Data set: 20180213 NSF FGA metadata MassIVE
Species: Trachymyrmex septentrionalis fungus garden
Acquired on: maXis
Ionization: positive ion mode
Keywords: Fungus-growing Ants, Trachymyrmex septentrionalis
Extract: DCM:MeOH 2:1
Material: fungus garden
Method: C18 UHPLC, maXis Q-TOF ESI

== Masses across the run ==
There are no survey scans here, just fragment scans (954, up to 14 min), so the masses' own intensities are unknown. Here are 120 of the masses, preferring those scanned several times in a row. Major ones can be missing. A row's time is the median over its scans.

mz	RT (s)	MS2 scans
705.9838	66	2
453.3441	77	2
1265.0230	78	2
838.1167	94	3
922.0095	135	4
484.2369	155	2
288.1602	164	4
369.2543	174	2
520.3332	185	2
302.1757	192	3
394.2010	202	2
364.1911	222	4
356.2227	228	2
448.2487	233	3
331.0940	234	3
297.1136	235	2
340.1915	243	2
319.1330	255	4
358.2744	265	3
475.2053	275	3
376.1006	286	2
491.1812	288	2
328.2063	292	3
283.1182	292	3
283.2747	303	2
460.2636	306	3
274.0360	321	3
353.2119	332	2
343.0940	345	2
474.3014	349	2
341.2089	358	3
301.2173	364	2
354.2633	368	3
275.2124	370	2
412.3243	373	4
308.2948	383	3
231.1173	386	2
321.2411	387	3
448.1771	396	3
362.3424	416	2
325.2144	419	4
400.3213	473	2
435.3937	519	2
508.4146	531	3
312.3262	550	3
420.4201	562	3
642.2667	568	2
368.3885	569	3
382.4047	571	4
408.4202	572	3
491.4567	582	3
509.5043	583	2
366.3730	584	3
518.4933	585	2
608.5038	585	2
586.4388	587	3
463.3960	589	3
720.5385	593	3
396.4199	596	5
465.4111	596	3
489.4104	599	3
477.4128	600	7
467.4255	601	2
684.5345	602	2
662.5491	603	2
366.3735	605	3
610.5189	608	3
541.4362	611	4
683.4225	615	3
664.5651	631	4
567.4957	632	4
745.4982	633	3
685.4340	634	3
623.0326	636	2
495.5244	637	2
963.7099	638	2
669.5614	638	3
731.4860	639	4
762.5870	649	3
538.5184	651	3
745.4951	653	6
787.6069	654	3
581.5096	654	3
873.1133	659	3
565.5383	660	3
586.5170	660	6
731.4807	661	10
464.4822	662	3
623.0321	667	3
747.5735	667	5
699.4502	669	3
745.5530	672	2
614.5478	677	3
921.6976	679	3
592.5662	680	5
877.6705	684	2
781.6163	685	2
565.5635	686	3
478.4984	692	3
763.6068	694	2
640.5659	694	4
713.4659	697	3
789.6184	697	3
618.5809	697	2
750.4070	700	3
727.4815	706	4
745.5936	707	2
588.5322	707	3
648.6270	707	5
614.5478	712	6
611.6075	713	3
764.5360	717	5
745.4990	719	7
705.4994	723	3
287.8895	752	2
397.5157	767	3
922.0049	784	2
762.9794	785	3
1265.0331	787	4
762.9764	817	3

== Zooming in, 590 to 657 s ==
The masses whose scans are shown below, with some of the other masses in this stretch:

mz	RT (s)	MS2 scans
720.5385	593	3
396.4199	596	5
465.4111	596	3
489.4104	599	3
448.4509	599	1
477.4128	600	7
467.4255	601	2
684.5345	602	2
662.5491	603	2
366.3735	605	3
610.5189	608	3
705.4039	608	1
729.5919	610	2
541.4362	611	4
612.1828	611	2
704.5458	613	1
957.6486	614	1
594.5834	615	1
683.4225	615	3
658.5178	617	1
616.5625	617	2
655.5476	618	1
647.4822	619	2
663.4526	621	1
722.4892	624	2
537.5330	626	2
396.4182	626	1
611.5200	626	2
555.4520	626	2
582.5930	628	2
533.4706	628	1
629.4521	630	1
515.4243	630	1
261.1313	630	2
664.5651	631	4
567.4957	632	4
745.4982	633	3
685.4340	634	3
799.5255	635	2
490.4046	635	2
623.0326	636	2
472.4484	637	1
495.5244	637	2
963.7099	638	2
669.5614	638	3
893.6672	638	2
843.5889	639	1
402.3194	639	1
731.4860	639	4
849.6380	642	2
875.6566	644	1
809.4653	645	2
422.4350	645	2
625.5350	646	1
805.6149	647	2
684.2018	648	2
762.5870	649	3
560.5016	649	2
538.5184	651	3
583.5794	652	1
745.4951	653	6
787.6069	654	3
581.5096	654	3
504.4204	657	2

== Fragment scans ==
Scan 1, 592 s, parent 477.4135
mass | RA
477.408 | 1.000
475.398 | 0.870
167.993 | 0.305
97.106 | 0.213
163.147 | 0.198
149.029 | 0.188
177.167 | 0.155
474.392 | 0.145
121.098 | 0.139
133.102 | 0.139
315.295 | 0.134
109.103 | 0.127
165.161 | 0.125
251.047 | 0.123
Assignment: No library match. Formula: undetermined.

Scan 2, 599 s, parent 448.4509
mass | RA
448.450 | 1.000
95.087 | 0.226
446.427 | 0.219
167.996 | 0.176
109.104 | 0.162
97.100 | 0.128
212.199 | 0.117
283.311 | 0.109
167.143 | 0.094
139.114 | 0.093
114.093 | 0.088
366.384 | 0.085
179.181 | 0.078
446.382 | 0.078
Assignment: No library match. Formula: undetermined. Low-mass fragments fit 97.100 C7H13+, 95.087 C7H11+.

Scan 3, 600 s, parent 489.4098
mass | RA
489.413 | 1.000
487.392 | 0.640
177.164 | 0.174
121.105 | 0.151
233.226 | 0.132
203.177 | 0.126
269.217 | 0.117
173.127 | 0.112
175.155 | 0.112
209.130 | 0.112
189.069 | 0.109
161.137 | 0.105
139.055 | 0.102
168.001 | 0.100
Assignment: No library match. Formula: undetermined.

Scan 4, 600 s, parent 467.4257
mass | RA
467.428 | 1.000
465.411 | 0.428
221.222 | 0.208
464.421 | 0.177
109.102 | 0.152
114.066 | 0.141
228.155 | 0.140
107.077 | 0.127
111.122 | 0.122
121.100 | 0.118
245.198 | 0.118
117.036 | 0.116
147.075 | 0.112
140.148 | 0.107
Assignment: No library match. Formula: undetermined. Low-mass fragments fit 147.075 C5H11N2O3+, 109.102 C8H13+.

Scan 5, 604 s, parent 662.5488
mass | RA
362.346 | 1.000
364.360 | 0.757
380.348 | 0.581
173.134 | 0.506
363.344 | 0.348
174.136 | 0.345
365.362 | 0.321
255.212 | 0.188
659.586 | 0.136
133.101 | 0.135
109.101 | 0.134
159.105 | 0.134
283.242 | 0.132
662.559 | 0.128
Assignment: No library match. Formula: undetermined. Low-mass fragments fit 133.101 C10H13+, 109.101 C8H13+.

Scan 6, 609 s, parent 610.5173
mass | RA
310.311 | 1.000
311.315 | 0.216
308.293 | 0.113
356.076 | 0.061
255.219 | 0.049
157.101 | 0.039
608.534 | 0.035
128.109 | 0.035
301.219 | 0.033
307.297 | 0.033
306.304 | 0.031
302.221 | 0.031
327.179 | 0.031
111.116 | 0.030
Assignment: Ion formula probably C40H68NO3+. (p = 0.74).
Peaks:
308.293 = C20H38NO+
310.311 = C20H40NO+

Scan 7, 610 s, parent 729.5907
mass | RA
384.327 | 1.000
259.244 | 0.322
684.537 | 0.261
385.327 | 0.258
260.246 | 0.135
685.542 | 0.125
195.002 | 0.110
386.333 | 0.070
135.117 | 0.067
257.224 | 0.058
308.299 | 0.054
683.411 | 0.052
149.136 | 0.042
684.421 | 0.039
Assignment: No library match. Tentative formulas, best first: C41H82N2O6P+ 0.11. Losses from the precursor: C2H7N to 684.537. Low-mass fragments fit 135.117 C10H15+.

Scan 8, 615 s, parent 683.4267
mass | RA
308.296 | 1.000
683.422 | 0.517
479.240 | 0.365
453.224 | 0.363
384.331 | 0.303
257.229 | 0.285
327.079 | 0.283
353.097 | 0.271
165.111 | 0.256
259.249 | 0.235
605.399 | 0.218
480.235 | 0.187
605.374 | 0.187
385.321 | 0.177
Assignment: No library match. Formula: undetermined.

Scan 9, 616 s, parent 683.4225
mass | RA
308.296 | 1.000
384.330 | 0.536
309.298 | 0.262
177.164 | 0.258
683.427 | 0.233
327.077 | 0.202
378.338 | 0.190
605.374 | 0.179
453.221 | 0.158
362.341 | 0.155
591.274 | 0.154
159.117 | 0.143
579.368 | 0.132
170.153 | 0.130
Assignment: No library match. Formula: undetermined. Losses from the precursor: C6H6 to 605.374. Low-mass fragments fit 159.117 C12H15+.

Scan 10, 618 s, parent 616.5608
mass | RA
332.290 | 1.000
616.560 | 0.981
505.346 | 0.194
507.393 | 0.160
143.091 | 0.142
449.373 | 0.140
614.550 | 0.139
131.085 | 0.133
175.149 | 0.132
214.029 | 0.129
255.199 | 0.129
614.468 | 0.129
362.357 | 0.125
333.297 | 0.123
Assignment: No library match. Formula: undetermined. Low-mass fragments fit 143.091 C5H11N4O+, 131.085 C10H11+.

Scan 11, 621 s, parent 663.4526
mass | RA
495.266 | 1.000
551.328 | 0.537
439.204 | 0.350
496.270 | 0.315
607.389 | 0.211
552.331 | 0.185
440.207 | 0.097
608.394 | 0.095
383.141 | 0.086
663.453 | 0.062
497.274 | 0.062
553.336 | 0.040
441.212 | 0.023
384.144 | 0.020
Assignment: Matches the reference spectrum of Tris(2,4-di-tert-butylphenyl)phosphate. Formula C42H63O4P, ion [M+H]+, structure CC(C)(C)c1ccc(OP(=O)(Oc2ccc(C(C)(C)C)cc2C(C)(C)C)Oc2ccc(C(C)(C)C)cc2C(C)(C)C)c(C(C)(C)C)c1. Regioisomers cannot be ruled out by MS2.
Peaks:
383.141 = C22H24O4P+
439.204 = C26H32O4P+
495.266 = C30H40O4P+ (loss of C12H24)
551.328 = C34H48O4P+ (loss of C8H16)
607.389 = C38H56O4P+ (loss of C4H8)
663.453 = C42H64O4P+ (precursor)

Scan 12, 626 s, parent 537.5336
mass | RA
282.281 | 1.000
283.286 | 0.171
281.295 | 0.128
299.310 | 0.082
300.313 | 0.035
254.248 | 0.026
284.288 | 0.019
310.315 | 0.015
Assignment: Ion formula C34H69N2O2+; adduct and structure open. A better scan would help confirm this.

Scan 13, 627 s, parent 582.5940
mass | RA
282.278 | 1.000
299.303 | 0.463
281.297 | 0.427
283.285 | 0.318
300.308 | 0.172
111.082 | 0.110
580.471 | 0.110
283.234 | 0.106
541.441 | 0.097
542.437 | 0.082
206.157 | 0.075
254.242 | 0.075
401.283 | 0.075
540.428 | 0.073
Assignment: [M+NH4]+ of C36H72N2O2; a weak lead is N-[2-(hexadecanoylamino)ethyl]octadecanamide, CCCCCCCCCCCCCCCCCC(=O)NCCNC(=O)CCCCCCCCCCCCCCC or something close to it. A better scan would help confirm this. (p = 0.52).
Peaks:
282.278 = C18H36NO+
299.303 = C18H39N2O+

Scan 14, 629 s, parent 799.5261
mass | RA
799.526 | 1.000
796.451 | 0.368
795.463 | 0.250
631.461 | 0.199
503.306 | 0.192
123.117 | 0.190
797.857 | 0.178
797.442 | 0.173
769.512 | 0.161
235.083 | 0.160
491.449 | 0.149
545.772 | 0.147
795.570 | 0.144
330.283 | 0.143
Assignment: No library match. Formula: undetermined. Losses from the precursor: CH2O to 769.512. Low-mass fragments fit 123.117 C9H15+.

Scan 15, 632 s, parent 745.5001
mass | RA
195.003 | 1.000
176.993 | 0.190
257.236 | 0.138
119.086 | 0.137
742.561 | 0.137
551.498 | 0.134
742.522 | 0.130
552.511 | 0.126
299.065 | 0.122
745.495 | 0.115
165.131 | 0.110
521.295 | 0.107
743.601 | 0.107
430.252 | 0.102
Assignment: Ion formula probably C38H75NaO10P+.
Peaks:
119.086 = C9H11+
195.003 = C3H9NaO6P+
745.495 = C38H75NaO10P+ (precursor)

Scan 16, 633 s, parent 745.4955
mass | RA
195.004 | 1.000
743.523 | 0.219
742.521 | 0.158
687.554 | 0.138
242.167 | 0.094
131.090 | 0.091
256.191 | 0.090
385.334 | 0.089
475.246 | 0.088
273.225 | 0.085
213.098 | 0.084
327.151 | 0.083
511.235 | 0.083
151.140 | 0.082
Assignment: Ion formula probably C38H75NaO10P+.
Peaks:
213.098 = C7H17O7+
475.246 = C21H41NaO8P+

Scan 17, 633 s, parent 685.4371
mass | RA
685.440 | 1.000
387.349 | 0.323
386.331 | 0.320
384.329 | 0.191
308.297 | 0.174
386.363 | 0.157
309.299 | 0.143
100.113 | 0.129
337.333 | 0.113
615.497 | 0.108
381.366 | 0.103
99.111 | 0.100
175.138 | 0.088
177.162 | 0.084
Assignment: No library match. Formula: undetermined. Low-mass fragments fit 100.113 C6H14N+.

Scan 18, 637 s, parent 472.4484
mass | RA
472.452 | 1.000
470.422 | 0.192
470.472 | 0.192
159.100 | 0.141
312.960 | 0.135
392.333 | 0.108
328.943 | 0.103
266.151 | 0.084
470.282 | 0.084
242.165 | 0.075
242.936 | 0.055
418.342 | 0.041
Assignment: Ion formula probably C30H59NNaO+. This ion alone may not settle the call.

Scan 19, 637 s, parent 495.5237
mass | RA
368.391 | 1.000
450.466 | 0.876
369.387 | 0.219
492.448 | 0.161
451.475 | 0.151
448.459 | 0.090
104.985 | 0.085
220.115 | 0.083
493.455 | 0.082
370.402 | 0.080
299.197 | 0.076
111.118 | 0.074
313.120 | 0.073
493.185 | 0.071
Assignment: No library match. Tentative formulas, best first: C32H67N2O+ 0.22. Losses from the precursor: C2H7N to 450.466.

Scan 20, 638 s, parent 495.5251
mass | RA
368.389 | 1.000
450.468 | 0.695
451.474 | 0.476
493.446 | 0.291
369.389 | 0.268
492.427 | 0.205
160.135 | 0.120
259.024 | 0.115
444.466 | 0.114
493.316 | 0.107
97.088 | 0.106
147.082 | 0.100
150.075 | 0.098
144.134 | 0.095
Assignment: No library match. Tentative formulas, best first: C32H67N2O+ 0.15. Losses from the precursor: C2H7N to 450.468.

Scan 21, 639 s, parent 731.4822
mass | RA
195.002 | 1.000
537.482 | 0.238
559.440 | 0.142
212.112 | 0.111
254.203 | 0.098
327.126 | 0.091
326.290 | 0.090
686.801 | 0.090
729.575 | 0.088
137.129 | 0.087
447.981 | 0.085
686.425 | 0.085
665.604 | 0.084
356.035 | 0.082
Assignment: Ion formula probably C37H73NaO10P+.
Peaks:
195.002 = C3H9NaO6P+

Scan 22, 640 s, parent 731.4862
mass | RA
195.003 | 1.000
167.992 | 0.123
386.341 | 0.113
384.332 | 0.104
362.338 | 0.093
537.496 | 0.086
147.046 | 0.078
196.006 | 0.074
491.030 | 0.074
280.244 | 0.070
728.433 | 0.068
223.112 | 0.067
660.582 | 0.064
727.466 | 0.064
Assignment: Ion formula probably C37H73NaO10P+.
Peaks:
195.003 = C3H9NaO6P+
223.112 = C16H15O+

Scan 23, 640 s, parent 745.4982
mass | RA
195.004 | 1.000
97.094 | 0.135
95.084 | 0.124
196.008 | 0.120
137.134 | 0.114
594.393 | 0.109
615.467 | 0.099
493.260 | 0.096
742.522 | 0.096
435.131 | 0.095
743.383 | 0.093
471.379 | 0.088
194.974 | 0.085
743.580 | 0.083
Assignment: Ion formula probably C38H75NaO10P+.
Peaks:
95.084 = C7H11+
615.467 = C33H69NaO6P+ (loss of C5H6O4)

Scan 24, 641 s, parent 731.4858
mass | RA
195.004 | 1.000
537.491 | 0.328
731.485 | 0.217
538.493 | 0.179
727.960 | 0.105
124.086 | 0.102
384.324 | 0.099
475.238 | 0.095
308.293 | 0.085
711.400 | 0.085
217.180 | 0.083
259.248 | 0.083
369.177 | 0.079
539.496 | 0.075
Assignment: Ion formula probably C37H73NaO10P+.
Peaks:
217.180 = C12H25O3+
475.238 = C21H41NaO8P+
537.491 = C34H65O4+ (loss of C3H8NaO6P)
731.485 = C37H73NaO10P+ (precursor)

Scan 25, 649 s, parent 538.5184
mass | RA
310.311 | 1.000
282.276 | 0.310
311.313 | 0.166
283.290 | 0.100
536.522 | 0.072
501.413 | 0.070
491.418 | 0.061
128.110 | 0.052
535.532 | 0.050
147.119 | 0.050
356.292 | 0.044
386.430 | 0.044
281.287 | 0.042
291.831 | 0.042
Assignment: A weak lead: Cer 34:1;O2, C34H67NO3, [M+H]+. (p = 0.57).
Peaks:
310.311 = C20H40NO+

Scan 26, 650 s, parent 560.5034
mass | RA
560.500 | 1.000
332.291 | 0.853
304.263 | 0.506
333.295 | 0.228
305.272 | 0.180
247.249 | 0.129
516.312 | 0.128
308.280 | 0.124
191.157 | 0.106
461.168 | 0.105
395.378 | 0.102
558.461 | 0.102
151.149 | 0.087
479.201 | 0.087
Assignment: Appears at about the same time as scan 25, and the two masses fit one molecule, C34H67NO3, as [M+H]+ there and [M+Na]+ here. So this ion is probably C34H67NNaO3+.
Peaks:
151.149 = C11H19+
332.291 = C20H39NNaO+
560.500 = C34H67NNaO3+ (precursor)

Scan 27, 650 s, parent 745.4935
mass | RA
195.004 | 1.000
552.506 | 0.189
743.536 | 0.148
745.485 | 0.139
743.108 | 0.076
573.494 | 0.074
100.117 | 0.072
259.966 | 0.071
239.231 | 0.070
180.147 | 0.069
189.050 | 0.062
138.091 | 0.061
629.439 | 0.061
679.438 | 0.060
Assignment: Ion formula probably C38H75NaO10P+.

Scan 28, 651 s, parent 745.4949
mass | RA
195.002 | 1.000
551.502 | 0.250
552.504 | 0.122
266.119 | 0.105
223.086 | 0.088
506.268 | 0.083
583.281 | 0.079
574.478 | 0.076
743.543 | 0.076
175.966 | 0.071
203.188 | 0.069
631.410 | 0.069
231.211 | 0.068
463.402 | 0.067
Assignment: Likely formula C38H75O10P ([M+Na]+, ion C38H75NaO10P+). (p = 0.90). Likely class: Glycerophospholipids.
Peaks:
195.002 = C3H9NaO6P+
231.211 = C17H27+

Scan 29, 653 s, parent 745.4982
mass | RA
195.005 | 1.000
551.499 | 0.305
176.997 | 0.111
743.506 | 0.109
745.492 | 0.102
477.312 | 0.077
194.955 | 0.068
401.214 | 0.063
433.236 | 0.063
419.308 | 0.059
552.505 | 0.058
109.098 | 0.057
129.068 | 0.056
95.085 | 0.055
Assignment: Likely formula C38H75O10P ([M+Na]+, ion C38H75NaO10P+). (p = 0.74).
Peaks:
95.085 = C7H11+
745.492 = C38H75NaO10P+ (precursor)

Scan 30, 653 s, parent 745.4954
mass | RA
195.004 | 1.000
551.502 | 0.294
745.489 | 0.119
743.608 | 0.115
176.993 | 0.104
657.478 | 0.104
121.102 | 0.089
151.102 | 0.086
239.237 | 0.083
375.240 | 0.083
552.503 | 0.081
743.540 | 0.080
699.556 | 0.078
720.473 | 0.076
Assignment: Likely formula C38H75O10P ([M+Na]+, ion C38H75NaO10P+). (p = 1.00).
Peaks:
121.102 = C9H13+
239.237 = C16H31O+
657.478 = C35H71NaO7P+ (loss of C3H4O3)
745.489 = C38H75NaO10P+ (precursor)

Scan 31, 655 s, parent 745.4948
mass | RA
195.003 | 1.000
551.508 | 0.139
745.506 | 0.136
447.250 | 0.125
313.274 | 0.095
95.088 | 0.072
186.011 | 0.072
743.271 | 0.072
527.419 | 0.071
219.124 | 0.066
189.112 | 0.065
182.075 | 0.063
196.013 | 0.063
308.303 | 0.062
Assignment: Ion formula probably C38H75NaO10P+.
Peaks:
189.112 = C9H17O4+
313.274 = C19H37O3+
745.506 = C38H75NaO10P+ (precursor)

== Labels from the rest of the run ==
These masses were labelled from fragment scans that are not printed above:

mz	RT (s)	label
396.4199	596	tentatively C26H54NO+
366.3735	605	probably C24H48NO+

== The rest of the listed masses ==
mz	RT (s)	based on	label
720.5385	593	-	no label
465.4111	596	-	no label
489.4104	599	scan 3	no label
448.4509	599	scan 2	no label
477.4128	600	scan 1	no label
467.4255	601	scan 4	no label
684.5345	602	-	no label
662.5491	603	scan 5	no label
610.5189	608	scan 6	tentatively C40H68NO3+
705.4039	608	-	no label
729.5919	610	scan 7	no label
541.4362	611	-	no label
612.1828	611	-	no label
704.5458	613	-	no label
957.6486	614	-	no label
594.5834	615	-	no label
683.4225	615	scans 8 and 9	no label
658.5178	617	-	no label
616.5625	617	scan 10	no label
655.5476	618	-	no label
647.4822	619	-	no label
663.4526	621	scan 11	putatively Tris(2,4-di-tert-butylphenyl)phosphate, C42H63O4P [M+H]+, usually a lab contaminant
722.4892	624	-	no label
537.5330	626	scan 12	probably C34H69N2O2+
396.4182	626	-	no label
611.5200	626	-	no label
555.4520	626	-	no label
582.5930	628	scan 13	tentatively N-[2-(hexadecanoylamino)ethyl]octadecanamide or an isomer, C36H72N2O2 [M+NH4]+, usually a lab contaminant
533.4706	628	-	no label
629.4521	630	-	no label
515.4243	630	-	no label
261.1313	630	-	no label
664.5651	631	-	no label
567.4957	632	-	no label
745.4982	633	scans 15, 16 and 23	tentatively C38H75NaO10P+
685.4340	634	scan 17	no label
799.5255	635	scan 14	no label
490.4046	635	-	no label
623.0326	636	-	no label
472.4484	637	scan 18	tentatively C30H59NNaO+
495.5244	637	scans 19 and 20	no label
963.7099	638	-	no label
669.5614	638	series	probably an ethoxylated polymer, in a series with steps of C2H4O
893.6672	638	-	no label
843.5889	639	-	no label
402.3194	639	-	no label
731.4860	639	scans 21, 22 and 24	tentatively C37H73NaO10P+
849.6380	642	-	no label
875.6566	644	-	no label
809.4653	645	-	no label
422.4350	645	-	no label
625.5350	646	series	probably an ethoxylated polymer, in a series with steps of C2H4O
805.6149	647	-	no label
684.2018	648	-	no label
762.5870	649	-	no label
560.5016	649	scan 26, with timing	probably [M+Na]+ of the molecule that gives 538.5184 (tentatively Cer 34:1;O2)
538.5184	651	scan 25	tentatively Cer 34:1;O2, C34H67NO3 [M+H]+
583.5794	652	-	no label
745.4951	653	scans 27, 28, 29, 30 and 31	probably C38H75O10P [M+Na]+
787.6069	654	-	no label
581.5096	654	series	probably an ethoxylated polymer, in a series with steps of C2H4O
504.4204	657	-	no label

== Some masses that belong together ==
- At 651 s, 2 masses probably come from one molecule, tentatively Cer 34:1;O2 (C34H67NO3): 538.5184 [M+H]+ and 560.5016 [M+Na]+.